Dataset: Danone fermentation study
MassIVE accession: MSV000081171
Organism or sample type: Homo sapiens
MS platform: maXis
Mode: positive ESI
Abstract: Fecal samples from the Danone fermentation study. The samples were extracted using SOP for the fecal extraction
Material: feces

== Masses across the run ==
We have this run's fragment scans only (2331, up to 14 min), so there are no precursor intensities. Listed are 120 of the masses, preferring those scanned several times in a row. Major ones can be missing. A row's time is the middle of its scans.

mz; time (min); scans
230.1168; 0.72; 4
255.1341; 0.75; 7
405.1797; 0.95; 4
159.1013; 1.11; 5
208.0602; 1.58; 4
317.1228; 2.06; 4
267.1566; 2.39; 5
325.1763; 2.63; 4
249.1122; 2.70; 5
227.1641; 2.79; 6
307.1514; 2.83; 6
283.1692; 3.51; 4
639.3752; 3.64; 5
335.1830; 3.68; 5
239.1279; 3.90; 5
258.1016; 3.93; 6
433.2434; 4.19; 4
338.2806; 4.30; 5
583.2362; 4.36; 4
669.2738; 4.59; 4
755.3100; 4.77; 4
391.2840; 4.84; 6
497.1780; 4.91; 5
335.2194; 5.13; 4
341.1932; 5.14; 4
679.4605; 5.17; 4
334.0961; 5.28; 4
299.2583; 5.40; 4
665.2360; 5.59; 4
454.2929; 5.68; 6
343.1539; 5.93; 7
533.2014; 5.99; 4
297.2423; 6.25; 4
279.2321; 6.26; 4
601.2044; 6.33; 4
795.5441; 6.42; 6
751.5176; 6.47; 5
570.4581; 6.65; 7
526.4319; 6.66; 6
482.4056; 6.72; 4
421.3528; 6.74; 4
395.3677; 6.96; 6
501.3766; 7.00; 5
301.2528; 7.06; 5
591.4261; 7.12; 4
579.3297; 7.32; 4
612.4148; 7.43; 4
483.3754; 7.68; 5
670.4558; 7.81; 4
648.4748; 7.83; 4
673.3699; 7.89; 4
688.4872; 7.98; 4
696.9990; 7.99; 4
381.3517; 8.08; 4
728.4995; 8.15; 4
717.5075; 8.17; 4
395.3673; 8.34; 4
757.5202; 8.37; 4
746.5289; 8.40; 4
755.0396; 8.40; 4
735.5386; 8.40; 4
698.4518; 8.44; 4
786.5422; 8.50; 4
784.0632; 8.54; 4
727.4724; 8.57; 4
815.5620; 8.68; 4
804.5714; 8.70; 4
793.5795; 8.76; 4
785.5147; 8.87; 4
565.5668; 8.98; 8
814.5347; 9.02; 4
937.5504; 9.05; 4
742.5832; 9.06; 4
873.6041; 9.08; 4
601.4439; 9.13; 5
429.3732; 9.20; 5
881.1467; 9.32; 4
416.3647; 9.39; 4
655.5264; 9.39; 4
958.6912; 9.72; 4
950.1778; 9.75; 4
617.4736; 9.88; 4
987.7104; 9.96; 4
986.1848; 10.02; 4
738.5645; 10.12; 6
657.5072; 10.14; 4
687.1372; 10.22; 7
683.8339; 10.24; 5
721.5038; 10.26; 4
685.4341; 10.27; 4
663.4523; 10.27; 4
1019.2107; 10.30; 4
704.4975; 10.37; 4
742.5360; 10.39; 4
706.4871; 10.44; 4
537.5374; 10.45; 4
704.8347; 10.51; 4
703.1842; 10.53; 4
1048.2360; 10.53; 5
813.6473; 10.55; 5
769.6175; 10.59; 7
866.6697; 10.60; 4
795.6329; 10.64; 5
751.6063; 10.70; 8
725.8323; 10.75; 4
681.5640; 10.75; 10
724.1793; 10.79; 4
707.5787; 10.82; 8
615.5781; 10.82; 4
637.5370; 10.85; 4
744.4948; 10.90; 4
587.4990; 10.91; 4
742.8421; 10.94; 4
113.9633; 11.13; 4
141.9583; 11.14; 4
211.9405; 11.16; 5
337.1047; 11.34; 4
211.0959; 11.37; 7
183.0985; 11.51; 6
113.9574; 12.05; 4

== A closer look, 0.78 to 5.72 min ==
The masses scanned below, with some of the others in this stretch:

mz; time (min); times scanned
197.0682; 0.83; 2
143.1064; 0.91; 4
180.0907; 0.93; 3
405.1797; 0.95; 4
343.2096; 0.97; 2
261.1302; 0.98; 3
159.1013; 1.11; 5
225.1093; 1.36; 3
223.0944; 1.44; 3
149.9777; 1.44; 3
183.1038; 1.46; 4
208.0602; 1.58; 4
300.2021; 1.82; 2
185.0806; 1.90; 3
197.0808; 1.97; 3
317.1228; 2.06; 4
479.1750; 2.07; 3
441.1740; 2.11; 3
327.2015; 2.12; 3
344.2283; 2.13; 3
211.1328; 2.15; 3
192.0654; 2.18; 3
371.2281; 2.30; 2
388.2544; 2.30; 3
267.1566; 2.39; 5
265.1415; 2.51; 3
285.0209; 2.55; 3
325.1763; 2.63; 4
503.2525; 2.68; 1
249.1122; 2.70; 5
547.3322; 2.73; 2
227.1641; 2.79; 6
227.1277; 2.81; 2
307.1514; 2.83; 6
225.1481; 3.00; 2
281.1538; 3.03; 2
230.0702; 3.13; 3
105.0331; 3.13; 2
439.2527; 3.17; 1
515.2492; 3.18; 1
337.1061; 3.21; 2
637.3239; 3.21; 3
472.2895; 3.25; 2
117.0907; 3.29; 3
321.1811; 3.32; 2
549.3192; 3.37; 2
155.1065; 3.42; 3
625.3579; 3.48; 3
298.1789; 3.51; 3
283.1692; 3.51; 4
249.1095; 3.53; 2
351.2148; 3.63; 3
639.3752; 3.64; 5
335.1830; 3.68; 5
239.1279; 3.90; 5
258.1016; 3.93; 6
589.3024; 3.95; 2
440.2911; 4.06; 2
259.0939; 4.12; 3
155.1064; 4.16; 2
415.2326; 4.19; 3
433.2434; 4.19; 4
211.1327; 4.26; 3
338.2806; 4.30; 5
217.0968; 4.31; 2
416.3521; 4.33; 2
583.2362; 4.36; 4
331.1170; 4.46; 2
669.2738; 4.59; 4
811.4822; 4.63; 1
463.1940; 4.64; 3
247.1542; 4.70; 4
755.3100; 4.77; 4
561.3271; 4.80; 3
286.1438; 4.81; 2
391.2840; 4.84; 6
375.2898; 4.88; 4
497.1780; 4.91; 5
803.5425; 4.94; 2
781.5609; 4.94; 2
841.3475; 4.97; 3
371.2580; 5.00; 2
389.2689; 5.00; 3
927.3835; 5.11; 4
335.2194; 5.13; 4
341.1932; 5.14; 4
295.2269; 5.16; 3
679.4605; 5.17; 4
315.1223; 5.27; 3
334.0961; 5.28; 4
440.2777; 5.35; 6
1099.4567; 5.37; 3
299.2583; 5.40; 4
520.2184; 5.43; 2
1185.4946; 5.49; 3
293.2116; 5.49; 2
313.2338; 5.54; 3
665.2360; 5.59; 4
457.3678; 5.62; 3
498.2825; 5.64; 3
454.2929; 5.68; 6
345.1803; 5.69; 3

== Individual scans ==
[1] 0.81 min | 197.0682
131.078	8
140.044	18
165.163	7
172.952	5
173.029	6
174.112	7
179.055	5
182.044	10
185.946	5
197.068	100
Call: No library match. Formula: undetermined.

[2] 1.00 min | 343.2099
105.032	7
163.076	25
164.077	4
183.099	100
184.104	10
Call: The ion is C16H32NaO6+.
Fragment ions:
- 163.076 = C10H11O2+
- 183.099 = C8H16NaO3+

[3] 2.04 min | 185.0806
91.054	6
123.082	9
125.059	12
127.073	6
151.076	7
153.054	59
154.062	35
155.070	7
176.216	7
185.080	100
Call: The ion is C9H13O4+. May be an in-source fragment.
Fragment ions:
- 91.054 = C7H7+ (loss of C2H6O4)
- 125.059 = C7H9O2+ (loss of C2H4O2)
- 153.054 = C8H9O3+ (loss of CH4O)
- 154.062 = C8H10O3+•
- 155.070 = C8H11O3+ (loss of CH2O)
- 185.080 = C9H13O4+ precursor

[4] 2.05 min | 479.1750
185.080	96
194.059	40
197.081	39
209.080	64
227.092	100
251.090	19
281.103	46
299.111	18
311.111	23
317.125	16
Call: [M+H]+ of C20H30O13. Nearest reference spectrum Kelampayoside A, COc1cc(OC2OC(COC3OCC(O)(CO)C3O)C(O)C(O)C2O)cc(OC)c1OC; the fit is partial, so an isomer is as likely. The isomer 2-[(3,4,5-trihydroxyoxan-2-yl)oxymethyl]-6-(3,4,5-trimethoxyphenoxy)oxane-3,4,5-triol (COc1cc(OC2OC(COC3OCC(O)C(O)C3O)C(O)C(O)C2O)cc(OC)c1OC) fits about as well.
Fragment ions:
- 185.080 = C9H13O4+
- 197.081 = C10H13O4+
- 209.080 = C11H13O4+
- 227.092 = C11H15O5+
- 251.090 = C13H15O5+
- 281.103 = C14H17O6+
- 299.111 = C14H19O7+
- 311.111 = C15H19O7+

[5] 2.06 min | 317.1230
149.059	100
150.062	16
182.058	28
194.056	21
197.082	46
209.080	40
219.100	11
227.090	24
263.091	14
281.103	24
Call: The ion is C14H21O8+. May be an in-source fragment.
Fragment ions:
- 149.059 = C9H9O2+
- 182.058 = C9H10O4+•
- 194.056 = C10H10O4+•
- 209.080 = C11H13O4+
- 219.100 = C13H15O3+
- 227.090 = C11H15O5+ (loss of C3H6O3)
- 263.091 = C14H15O5+ (loss of 3 H2O)
- 281.103 = C14H17O6+ (loss of 2 H2O)

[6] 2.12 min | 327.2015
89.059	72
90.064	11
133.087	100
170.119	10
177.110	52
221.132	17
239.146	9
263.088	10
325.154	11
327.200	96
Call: heptaethylene glycol, OCCOCCOCCOCCOCCOCCOCCO; C14H30O8, [M+H]+. No standard was run.
Chance of each structure for C14H30O8 [M+H]+:
- heptaethylene glycol, OCCOCCOCCOCCOCCOCCOCCO, p=0.98
- none of these, p=0.02
Fragment ions:
- 89.059 = C4H9O2+ from *CCOCCO
- 133.087 = C6H13O3+ from *CCOCCOCCO
- 327.200 = C14H31O8+ precursor

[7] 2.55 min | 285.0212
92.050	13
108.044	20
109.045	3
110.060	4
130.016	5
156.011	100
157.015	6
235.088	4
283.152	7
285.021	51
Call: Putatively Sulfachloropyridazine (C10H9ClN4O2S, [M+H]+): Nc1ccc(S(=O)(=O)Nc2ccc(Cl)nn2)cc1 The isomer Sulfaclozine (Nc1ccc(S(=O)(=O)Nc2cncc(Cl)n2)cc1) fits about as well.
Fragment ions:
- 92.050 = C6H6N+
- 108.044 = C6H6NO+
- 110.060 = C6H8NO+
- 130.016 = C4H5ClN3+
- 156.011 = C6H6NO2S+
- 285.021 = C10H10ClN4O2S+ precursor

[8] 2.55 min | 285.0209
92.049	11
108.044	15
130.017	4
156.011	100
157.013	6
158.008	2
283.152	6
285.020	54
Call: Sulfachloropyridazine, Nc1ccc(S(=O)(=O)Nc2ccc(Cl)nn2)cc1; C10H9ClN4O2S, [M+H]+. No standard was run.
Chance of each structure for C10H9ClN4O2S [M+H]+:
- Sulfachloropyridazine, Nc1ccc(S(=O)(=O)Nc2ccc(Cl)nn2)cc1, p=0.91
- Sulfaclozine, Nc1ccc(S(=O)(=O)Nc2cncc(Cl)n2)cc1, p=0.04
- none of these, p=0.05
Fragment ions:
- 92.049 = C6H6N+ from *c1ccc(N)cc1
- 108.044 = C6H6NO+
- 130.017 = C4H5ClN3+ from *Nc1ccc(Cl)nn1
- 156.011 = C6H6NO2S+ from *S(=O)(=O)c1ccc(N)cc1
- 285.020 = C10H10ClN4O2S+ precursor

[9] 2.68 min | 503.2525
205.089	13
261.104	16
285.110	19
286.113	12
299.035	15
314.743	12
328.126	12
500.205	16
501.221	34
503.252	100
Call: Ion formula probably C25H35N4O7+. This scan alone may not settle the call.

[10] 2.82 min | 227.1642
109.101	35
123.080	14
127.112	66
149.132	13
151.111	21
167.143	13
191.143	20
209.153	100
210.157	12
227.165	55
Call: Likely formula C13H22O3 ([M+H]+, ion C13H23O3+).
Chance of each structure for C13H22O3 [M+H]+:
- 6,6-dimethyl-2,5,10-undecanetrione, CC(=O)CCCC(C)(C)C(=O)CCC(C)=O, p=0.19
- none of these, p=0.81
Fragment ions:
- 109.101 = C8H13+
- 123.080 = C8H11O+
- 127.112 = C8H15O+
- 149.132 = C11H17+ (loss of C2H6O3)
- 151.111 = C10H15O+ (loss of C3H8O2)
- 167.143 = C11H19O+ (loss of C2H4O2)
- 191.143 = C13H19O+ (loss of 2 H2O)
- 209.153 = C13H21O2+ (loss of H2O)
- 227.165 = C13H23O3+ precursor

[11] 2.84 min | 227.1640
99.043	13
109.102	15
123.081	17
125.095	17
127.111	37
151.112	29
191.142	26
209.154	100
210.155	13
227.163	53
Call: Likely formula C13H22O3 ([M+H]+, ion C13H23O3+).
Fragment ions:
- 99.043 = C5H7O2+
- 109.102 = C8H13+
- 123.081 = C8H11O+
- 125.095 = C8H13O+
- 127.111 = C8H15O+
- 151.112 = C10H15O+ (loss of C3H8O2)
- 191.142 = C13H19O+ (loss of 2 H2O)
- 209.154 = C13H21O2+ (loss of H2O)
- 227.163 = C13H23O3+ precursor

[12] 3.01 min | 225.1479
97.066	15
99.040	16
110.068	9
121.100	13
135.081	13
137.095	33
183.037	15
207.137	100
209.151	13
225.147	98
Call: The ion is C13H21O3+.
Fragment ions:
- 137.095 = C9H13O+ (loss of C4H8O2)
- 207.137 = C13H19O2+ (loss of H2O)
- 225.147 = C13H21O3+ precursor

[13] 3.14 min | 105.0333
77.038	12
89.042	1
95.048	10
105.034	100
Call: The ion is C7H5O+. May be an in-source fragment.
Fragment ions:
- 77.038 = C6H5+ (loss of CO)
- 105.034 = C7H5O+ precursor

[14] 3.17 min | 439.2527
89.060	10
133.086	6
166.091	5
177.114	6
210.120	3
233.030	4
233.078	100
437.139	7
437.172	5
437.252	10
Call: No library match. Formula: undetermined. Fragments with one fitting formula: 133.086 C6H13O3+, 89.060 C4H9O2+.

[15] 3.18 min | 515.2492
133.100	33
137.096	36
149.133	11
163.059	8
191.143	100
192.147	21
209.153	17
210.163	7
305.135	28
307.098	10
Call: The ion is C25H39O11+. This scan alone may not settle the call.
Fragment ions:
- 133.100 = C10H13+
- 137.096 = C9H13O+
- 149.133 = C11H17+
- 163.059 = C6H11O5+
- 191.143 = C13H19O+
- 209.153 = C13H21O2+

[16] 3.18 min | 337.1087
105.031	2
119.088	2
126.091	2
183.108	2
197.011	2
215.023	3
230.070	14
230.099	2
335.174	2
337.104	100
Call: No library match. Formula: undetermined. Fragments with one fitting formula: 126.091 C7H12NO+.

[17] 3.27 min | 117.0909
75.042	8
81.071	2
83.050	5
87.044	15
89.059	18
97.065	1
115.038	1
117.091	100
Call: Likely formula C6H12O2 ([M+H]+, ion C6H13O2+). Likely class: Fatty Acyls.
Chance of each structure for C6H12O2 [M+H]+:
- hexanoate, CCCCCC(=O)O, p=0.37
- 4-Methylvaleric acid, CC(C)CCC(=O)O, p=0.07
- 2-Methylvaleric Acid, CCCC(C)C(=O)O, p=0.04
- 2,2-dimethylbutyric acid, CCC(C)(C)C(=O)O, p=0.03
- 2-ethylbutyric acid, CCC(CC)C(=O)O, p=0.03
- none of these, p=0.46
Fragment ions:
- 83.050 = C5H7O+
- 87.044 = C4H7O2+ (loss of C2H6)
- 89.059 = C4H9O2+ (loss of C2H4)
- 117.091 = C6H13O2+ precursor

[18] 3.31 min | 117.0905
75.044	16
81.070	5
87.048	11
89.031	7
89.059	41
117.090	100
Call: Likely formula C6H12O2 ([M+H]+, ion C6H13O2+). Likely class: Fatty Acyls.
Chance of each structure for C6H12O2 [M+H]+:
- hexanoate, CCCCCC(=O)O, p=0.37
- 4-Methylvaleric acid, CC(C)CCC(=O)O, p=0.07
- 2-Methylvaleric Acid, CCCC(C)C(=O)O, p=0.04
- 2,2-dimethylbutyric acid, CCC(C)(C)C(=O)O, p=0.03
- 2-ethylbutyric acid, CCC(CC)C(=O)O, p=0.03
- none of these, p=0.46
Fragment ions:
- 75.044 = C3H7O2+ (loss of C3H6)
- 81.070 = C6H9+ (loss of 2 H2O)
- 89.059 = C4H9O2+ (loss of C2H4)
- 117.090 = C6H13O2+ precursor

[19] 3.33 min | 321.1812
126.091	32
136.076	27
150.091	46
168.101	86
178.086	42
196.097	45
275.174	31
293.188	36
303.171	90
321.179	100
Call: Likely formula C17H24N2O4 ([M+H]+, ion C17H25N2O4+).
Fragment ions:
- 126.091 = C7H12NO+
- 136.076 = C8H10NO+
- 150.091 = C9H12NO+
- 168.101 = C9H14NO2+
- 178.086 = C10H12NO2+
- 196.097 = C10H14NO3+
- 275.174 = C16H23N2O2+ (loss of CH2O2)
- 303.171 = C17H23N2O3+ (loss of H2O)
- 321.179 = C17H25N2O4+ precursor

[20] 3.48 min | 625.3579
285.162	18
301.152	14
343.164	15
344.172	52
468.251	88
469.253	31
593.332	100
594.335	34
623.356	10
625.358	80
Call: Likely formula C34H48N4O7 ([M+H]+, ion C34H49N4O7+).
Fragment ions:
- 285.162 = C22H21+
- 301.152 = C14H23NO6+•
- 343.164 = C19H23N2O4+
- 344.172 = C19H24N2O4+•
- 468.251 = C31H34NO3+
- 593.332 = C33H45N4O6+ (loss of CH4O)
- 625.358 = C34H49N4O7+ precursor

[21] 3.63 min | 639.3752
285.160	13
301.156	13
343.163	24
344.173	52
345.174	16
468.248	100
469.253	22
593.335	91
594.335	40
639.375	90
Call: Likely formula C35H50N4O7 ([M+H]+, ion C35H51N4O7+).
Fragment ions:
- 285.160 = C17H21N2O2+
- 301.156 = C20H19N3+•
- 343.163 = C16H25NO7+•
- 344.173 = C19H24N2O4+•
- 468.248 = C26H34N3O5+
- 639.375 = C35H51N4O7+ precursor

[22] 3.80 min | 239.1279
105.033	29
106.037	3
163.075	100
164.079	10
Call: Likely formula C13H18O4 ([M+H]+, ion C13H19O4+).
Fragment ions:
- 105.033 = C7H5O+
- 163.075 = C10H11O2+ (loss of C3H8O2)

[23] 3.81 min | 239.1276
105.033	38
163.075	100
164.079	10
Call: Likely formula C13H18O4 ([M+H]+, ion C13H19O4+).
Fragment ions:
- 105.033 = C7H5O+
- 163.075 = C10H11O2+ (loss of C3H8O2)

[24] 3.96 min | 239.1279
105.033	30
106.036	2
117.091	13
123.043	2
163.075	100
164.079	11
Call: Likely formula C13H18O4 ([M+H]+, ion C13H19O4+).
Fragment ions:
- 105.033 = C7H5O+
- 117.091 = C6H13O2+
- 163.075 = C10H11O2+ (loss of C3H8O2)

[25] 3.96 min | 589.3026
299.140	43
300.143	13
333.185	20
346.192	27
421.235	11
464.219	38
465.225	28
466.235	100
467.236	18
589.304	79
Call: Likely formula C33H40N4O6 ([M+H]+, ion C33H41N4O6+). Likely class: Tetrapyrroles and derivatives.
Fragment ions:
- 299.140 = C17H19N2O3+
- 333.185 = C23H25O2+
- 346.192 = C22H24N3O+
- 465.225 = C28H33O6+
- 589.304 = C33H41N4O6+ precursor

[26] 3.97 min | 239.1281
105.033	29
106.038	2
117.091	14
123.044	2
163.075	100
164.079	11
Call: Likely formula C13H18O4 ([M+H]+, ion C13H19O4+). Likely class: Benzene and substituted derivatives.
Fragment ions:
- 105.033 = C7H5O+
- 117.091 = C6H13O2+
- 163.075 = C10H11O2+ (loss of C3H8O2)

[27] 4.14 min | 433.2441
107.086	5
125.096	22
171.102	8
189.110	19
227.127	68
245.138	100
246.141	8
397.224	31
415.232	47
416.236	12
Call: Ion formula probably C21H37O9+.
Fragment ions:
- 107.086 = C8H11+
- 125.096 = C8H13O+
- 171.102 = C9H15O3+
- 227.127 = C12H19O4+
- 245.138 = C12H21O5+
- 415.232 = C21H35O8+ (loss of H2O)

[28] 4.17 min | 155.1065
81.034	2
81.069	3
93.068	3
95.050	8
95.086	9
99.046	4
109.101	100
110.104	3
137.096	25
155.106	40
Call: Likely formula C9H14O2 ([M+H]+, ion C9H15O2+).
Chance of each structure for C9H14O2 [M+H]+:
- 2-nonen-4-olide, CCCCCC1C=CC(=O)O1, p=0.43
- 2-butan-2-yl-2,3-dihydropyran-6-one, CCC(C)C1CC=CC(=O)O1, p=0.05
- 2-butyl-3-methyl-2H-furan-5-one, CCCCC1OC(=O)C=C1C, p=0.03
- none of these, p=0.49
Fragment ions:
- 95.050 = C6H7O+ (loss of C3H8O)
- 95.086 = C7H11+ (loss of C2H4O2)
- 109.101 = C8H13+ (loss of CH2O2)
- 137.096 = C9H13O+ (loss of H2O)
- 155.106 = C9H15O2+ precursor

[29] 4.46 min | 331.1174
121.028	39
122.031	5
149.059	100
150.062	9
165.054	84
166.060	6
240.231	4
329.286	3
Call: Likely formula C18H18O6 ([M+H]+, ion C18H19O6+).
Chance of each structure for C18H18O6 [M+H]+:
- O=C(OCCOCCOC(=O)c1ccc(O)cc1)c1ccccc1 (in silico), p=0.15
- O=C(OCCOCCOC(=O)c1ccccc1O)c1ccccc1 (in silico), p=0.03
- none of these, p=0.82
Fragment ions:
- 121.028 = C7H5O2+
- 149.059 = C9H9O2+
- 165.054 = C9H9O3+

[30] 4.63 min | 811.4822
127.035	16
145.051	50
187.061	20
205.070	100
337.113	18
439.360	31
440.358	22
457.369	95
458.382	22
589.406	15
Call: The ion is C43H71O14+.

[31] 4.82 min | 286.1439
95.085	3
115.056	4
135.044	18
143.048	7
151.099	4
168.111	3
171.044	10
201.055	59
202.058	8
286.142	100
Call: The ion is C17H20NO3+.
Fragment ions:
- 95.085 = C7H11+
- 135.044 = C8H7O2+
- 143.048 = C10H7O+
- 171.044 = C11H7O2+
- 201.055 = C12H9O3+ (loss of C5H11N)
- 286.142 = C17H20NO3+ precursor

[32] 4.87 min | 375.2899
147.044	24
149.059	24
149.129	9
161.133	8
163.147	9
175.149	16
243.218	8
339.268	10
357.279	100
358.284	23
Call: The ion is C24H39O3+. Likely class: Steroids and steroid derivatives.
Fragment ions:
- 147.044 = C9H7O2+
- 149.059 = C9H9O2+
- 161.133 = C12H17+
- 163.147 = C12H19+
- 339.268 = C24H35O+ (loss of 2 H2O)
- 357.279 = C24H37O2+ (loss of H2O)

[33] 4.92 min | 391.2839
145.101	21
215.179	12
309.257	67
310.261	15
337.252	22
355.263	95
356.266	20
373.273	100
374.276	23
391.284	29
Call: 12-Ketolithocholic acid, C24H38O4, [M+H]+, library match (level 2). SMILES CC(CCC(=O)O)C1CCC2C3CCC4CC(O)CCC4(C)C3CC(=O)C12C No standard was run, so an isomer is possible.
Fragment ions:
- 145.101 = C11H13+
- 215.179 = C16H23+
- 309.257 = C23H33+
- 337.252 = C24H33O+ (loss of 3 H2O)
- 355.263 = C24H35O2+ (loss of 2 H2O)
- 373.273 = C24H37O3+ (loss of H2O)
- 391.284 = C24H39O4+ precursor

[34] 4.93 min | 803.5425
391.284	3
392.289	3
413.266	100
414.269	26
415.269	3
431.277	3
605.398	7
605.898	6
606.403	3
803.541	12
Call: The ion is C48H76NaO8+.
Fragment ions:
- 413.266 = C24H38NaO4+
- 803.541 = C48H76NaO8+ precursor

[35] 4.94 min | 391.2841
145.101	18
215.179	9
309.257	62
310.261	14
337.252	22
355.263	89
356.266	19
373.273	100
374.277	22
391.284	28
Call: C24H38O4, seen as [M+H]+. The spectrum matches 12-Ketolithocholic acid, CC(CCC(=O)O)C1CCC2C3CCC4CC(O)CCC4(C)C3CC(=O)C12C (MSI level 2).
Fragment ions:
- 145.101 = C11H13+
- 215.179 = C16H23+
- 309.257 = C23H33+
- 337.252 = C24H33O+ (loss of 3 H2O)
- 355.263 = C24H35O2+ (loss of 2 H2O)
- 373.273 = C24H37O3+ (loss of H2O)
- 391.284 = C24H39O4+ precursor

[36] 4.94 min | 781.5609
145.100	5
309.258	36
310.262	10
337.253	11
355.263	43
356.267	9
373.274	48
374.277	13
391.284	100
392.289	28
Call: The ion is C48H77O8+. Likely class: Steroids and steroid derivatives.
Fragment ions:
- 145.100 = C11H13+
- 309.258 = C23H33+
- 337.253 = C24H33O+
- 355.263 = C24H35O2+
- 373.274 = C24H37O3+
- 391.284 = C24H39O4+

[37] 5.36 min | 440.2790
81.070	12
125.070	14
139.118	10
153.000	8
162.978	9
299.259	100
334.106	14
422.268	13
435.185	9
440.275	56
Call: Lipid: LPE 15:0 (C20H42NO7P, [M+H]+). Branching and the place of the chain on the backbone are not determined.
Fragment ions:
- 81.070 = C6H9+
- 162.978 = C4H4O5P+
- 299.259 = C18H35O3+
- 440.275 = C20H43NO7P+ precursor

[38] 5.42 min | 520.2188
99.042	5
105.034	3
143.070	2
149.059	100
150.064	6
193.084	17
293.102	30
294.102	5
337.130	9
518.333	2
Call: Likely formula C26H30O10 ([M+NH4]+, ion C26H34NO10+).
Chance of each structure for C26H30O10 [M+NH4]+:
- O=C(CCC(=O)OCCOCCOC(=O)c1ccccc1)OCCOCCOC(=O)c1ccccc1 (in silico), p=0.23
- none of these, p=0.77
Fragment ions:
- 149.059 = C9H9O2+
- 293.102 = C15H17O6+

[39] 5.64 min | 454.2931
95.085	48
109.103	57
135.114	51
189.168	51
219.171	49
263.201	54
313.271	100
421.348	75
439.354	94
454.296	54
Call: Level 3: LPE 16:0 | C21H44NO7P | [M+H]+.
Fragment ions:
- 95.085 = C7H11+
- 454.296 = C21H45NO7P+ precursor

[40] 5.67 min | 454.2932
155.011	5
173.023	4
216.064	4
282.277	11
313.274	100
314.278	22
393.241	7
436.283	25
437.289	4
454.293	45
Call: lysophosphatidylethanolamine; LPE 16:0; C21H44NO7P; [M+H]+.
Fragment ions:
- 313.274 = C19H37O3+
- 393.241 = C19H38O6P+ (loss of C2H7NO)
- 436.283 = C21H43NO6P+ (loss of H2O)
- 454.293 = C21H45NO7P+ precursor

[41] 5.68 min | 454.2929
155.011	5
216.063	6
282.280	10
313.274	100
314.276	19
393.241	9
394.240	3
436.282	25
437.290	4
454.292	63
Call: Fragments are those of a lysophosphatidylethanolamine. Mass fits LPE 16:0, C21H44NO7P, as [M+H]+. The spectrum gives chain length, not branching or attachment site.
Fragment ions:
- 216.063 = C5H15NO6P+
- 313.274 = C19H37O3+
- 436.282 = C21H43NO6P+ (loss of H2O)
- 454.292 = C21H45NO7P+ precursor

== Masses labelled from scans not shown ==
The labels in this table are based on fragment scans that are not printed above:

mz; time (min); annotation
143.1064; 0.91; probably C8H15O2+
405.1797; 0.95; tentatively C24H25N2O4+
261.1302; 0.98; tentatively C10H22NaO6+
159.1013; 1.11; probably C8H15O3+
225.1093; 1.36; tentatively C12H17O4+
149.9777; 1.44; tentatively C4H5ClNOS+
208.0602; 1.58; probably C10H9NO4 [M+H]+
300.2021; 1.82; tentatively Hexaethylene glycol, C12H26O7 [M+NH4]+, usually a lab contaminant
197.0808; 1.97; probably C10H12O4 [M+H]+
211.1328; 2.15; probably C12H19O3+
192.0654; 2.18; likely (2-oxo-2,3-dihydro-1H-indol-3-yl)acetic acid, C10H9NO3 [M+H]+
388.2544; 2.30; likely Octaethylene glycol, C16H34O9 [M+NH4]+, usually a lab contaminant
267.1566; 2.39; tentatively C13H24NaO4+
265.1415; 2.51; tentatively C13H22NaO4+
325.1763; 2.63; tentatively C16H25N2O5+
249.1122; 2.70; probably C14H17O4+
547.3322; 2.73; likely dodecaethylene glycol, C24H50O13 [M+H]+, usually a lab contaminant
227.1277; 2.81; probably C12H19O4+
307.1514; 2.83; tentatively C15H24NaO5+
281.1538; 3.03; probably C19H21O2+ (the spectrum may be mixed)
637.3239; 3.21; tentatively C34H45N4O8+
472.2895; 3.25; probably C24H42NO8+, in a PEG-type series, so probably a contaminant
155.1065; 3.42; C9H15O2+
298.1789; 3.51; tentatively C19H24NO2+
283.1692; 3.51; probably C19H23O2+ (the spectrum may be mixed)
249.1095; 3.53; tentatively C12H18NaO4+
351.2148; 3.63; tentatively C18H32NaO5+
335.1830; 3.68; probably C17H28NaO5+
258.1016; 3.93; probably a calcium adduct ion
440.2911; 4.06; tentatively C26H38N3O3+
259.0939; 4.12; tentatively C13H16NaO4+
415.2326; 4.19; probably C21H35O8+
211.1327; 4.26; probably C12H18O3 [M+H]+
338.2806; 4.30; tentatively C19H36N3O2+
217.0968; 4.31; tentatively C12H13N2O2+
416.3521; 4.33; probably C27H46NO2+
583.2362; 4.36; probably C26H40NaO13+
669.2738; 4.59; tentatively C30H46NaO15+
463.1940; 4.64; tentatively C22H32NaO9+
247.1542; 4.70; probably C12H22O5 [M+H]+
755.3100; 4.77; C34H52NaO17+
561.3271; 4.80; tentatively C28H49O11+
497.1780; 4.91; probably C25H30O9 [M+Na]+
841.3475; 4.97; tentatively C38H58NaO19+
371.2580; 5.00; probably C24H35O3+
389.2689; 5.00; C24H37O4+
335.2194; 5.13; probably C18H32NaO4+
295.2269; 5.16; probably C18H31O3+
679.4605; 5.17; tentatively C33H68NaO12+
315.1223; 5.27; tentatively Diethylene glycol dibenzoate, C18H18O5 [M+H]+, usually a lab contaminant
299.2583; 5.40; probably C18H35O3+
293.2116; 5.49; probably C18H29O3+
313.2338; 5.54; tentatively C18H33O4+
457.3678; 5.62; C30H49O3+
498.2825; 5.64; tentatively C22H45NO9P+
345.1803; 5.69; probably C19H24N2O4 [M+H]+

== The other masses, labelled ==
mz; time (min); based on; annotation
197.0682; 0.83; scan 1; no label
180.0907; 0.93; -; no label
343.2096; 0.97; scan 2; C16H32NaO6+
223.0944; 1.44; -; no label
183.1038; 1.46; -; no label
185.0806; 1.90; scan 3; C9H13O4+
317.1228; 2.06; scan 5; C14H21O8+
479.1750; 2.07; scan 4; tentatively Kelampayoside A or an isomer, C20H30O13 [M+H]+
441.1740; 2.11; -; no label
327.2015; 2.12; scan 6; heptaethylene glycol, C14H30O8 [M+H]+, usually a lab contaminant
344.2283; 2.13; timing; probably [M+NH4]+ of the molecule that gives 327.2015 (heptaethylene glycol), usually a lab contaminant
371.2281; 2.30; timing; probably [M+H]+ of the molecule that gives 388.2544 (likely Octaethylene glycol), usually a lab contaminant
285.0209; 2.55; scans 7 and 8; putatively Sulfachloropyridazine or an isomer, C10H9ClN4O2S [M+H]+, often an added standard
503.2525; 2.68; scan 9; tentatively C25H35N4O7+
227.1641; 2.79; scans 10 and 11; probably C13H22O3 [M+H]+
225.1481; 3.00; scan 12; C13H21O3+
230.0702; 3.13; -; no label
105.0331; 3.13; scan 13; C7H5O+
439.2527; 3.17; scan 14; no label
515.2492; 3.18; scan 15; probably C25H39O11+
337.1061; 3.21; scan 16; no label
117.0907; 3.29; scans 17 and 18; probably C6H12O2 [M+H]+
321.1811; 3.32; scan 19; probably C17H24N2O4 [M+H]+
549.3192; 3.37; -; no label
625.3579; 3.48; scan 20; probably C34H48N4O7 [M+H]+
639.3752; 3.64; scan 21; probably C35H50N4O7 [M+H]+
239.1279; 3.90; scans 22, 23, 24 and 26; probably C13H18O4 [M+H]+
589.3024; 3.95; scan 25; probably C33H40N4O6 [M+H]+
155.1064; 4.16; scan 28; probably C9H14O2 [M+H]+
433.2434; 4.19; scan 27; tentatively C21H37O9+
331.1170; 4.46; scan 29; probably C18H18O6 [M+H]+
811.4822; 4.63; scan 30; probably C43H71O14+
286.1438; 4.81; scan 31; C17H20NO3+
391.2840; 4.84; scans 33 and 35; putatively 12-Ketolithocholic acid, C24H38O4 [M+H]+
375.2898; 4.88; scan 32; C24H39O3+
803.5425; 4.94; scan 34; C48H76NaO8+
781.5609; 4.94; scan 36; C48H77O8+
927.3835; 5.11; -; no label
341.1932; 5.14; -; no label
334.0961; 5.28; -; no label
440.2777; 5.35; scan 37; LPE 15:0, C20H42NO7P [M+H]+
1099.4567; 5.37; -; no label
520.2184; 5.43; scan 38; probably C26H30O10 [M+NH4]+
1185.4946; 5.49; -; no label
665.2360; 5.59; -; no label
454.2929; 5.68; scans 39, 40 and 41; LPE 16:0, C21H44NO7P [M+H]+

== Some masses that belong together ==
- At 2.12 min, 2 masses probably come from one molecule, heptaethylene glycol (C14H30O8), usually a lab contaminant: 327.2015 [M+H]+ and 344.2283 [M+NH4]+.
- At 2.30 min, 2 masses probably come from one molecule, likely Octaethylene glycol (C16H34O9), usually a lab contaminant: 388.2544 [M+NH4]+ and 371.2281 [M+H]+.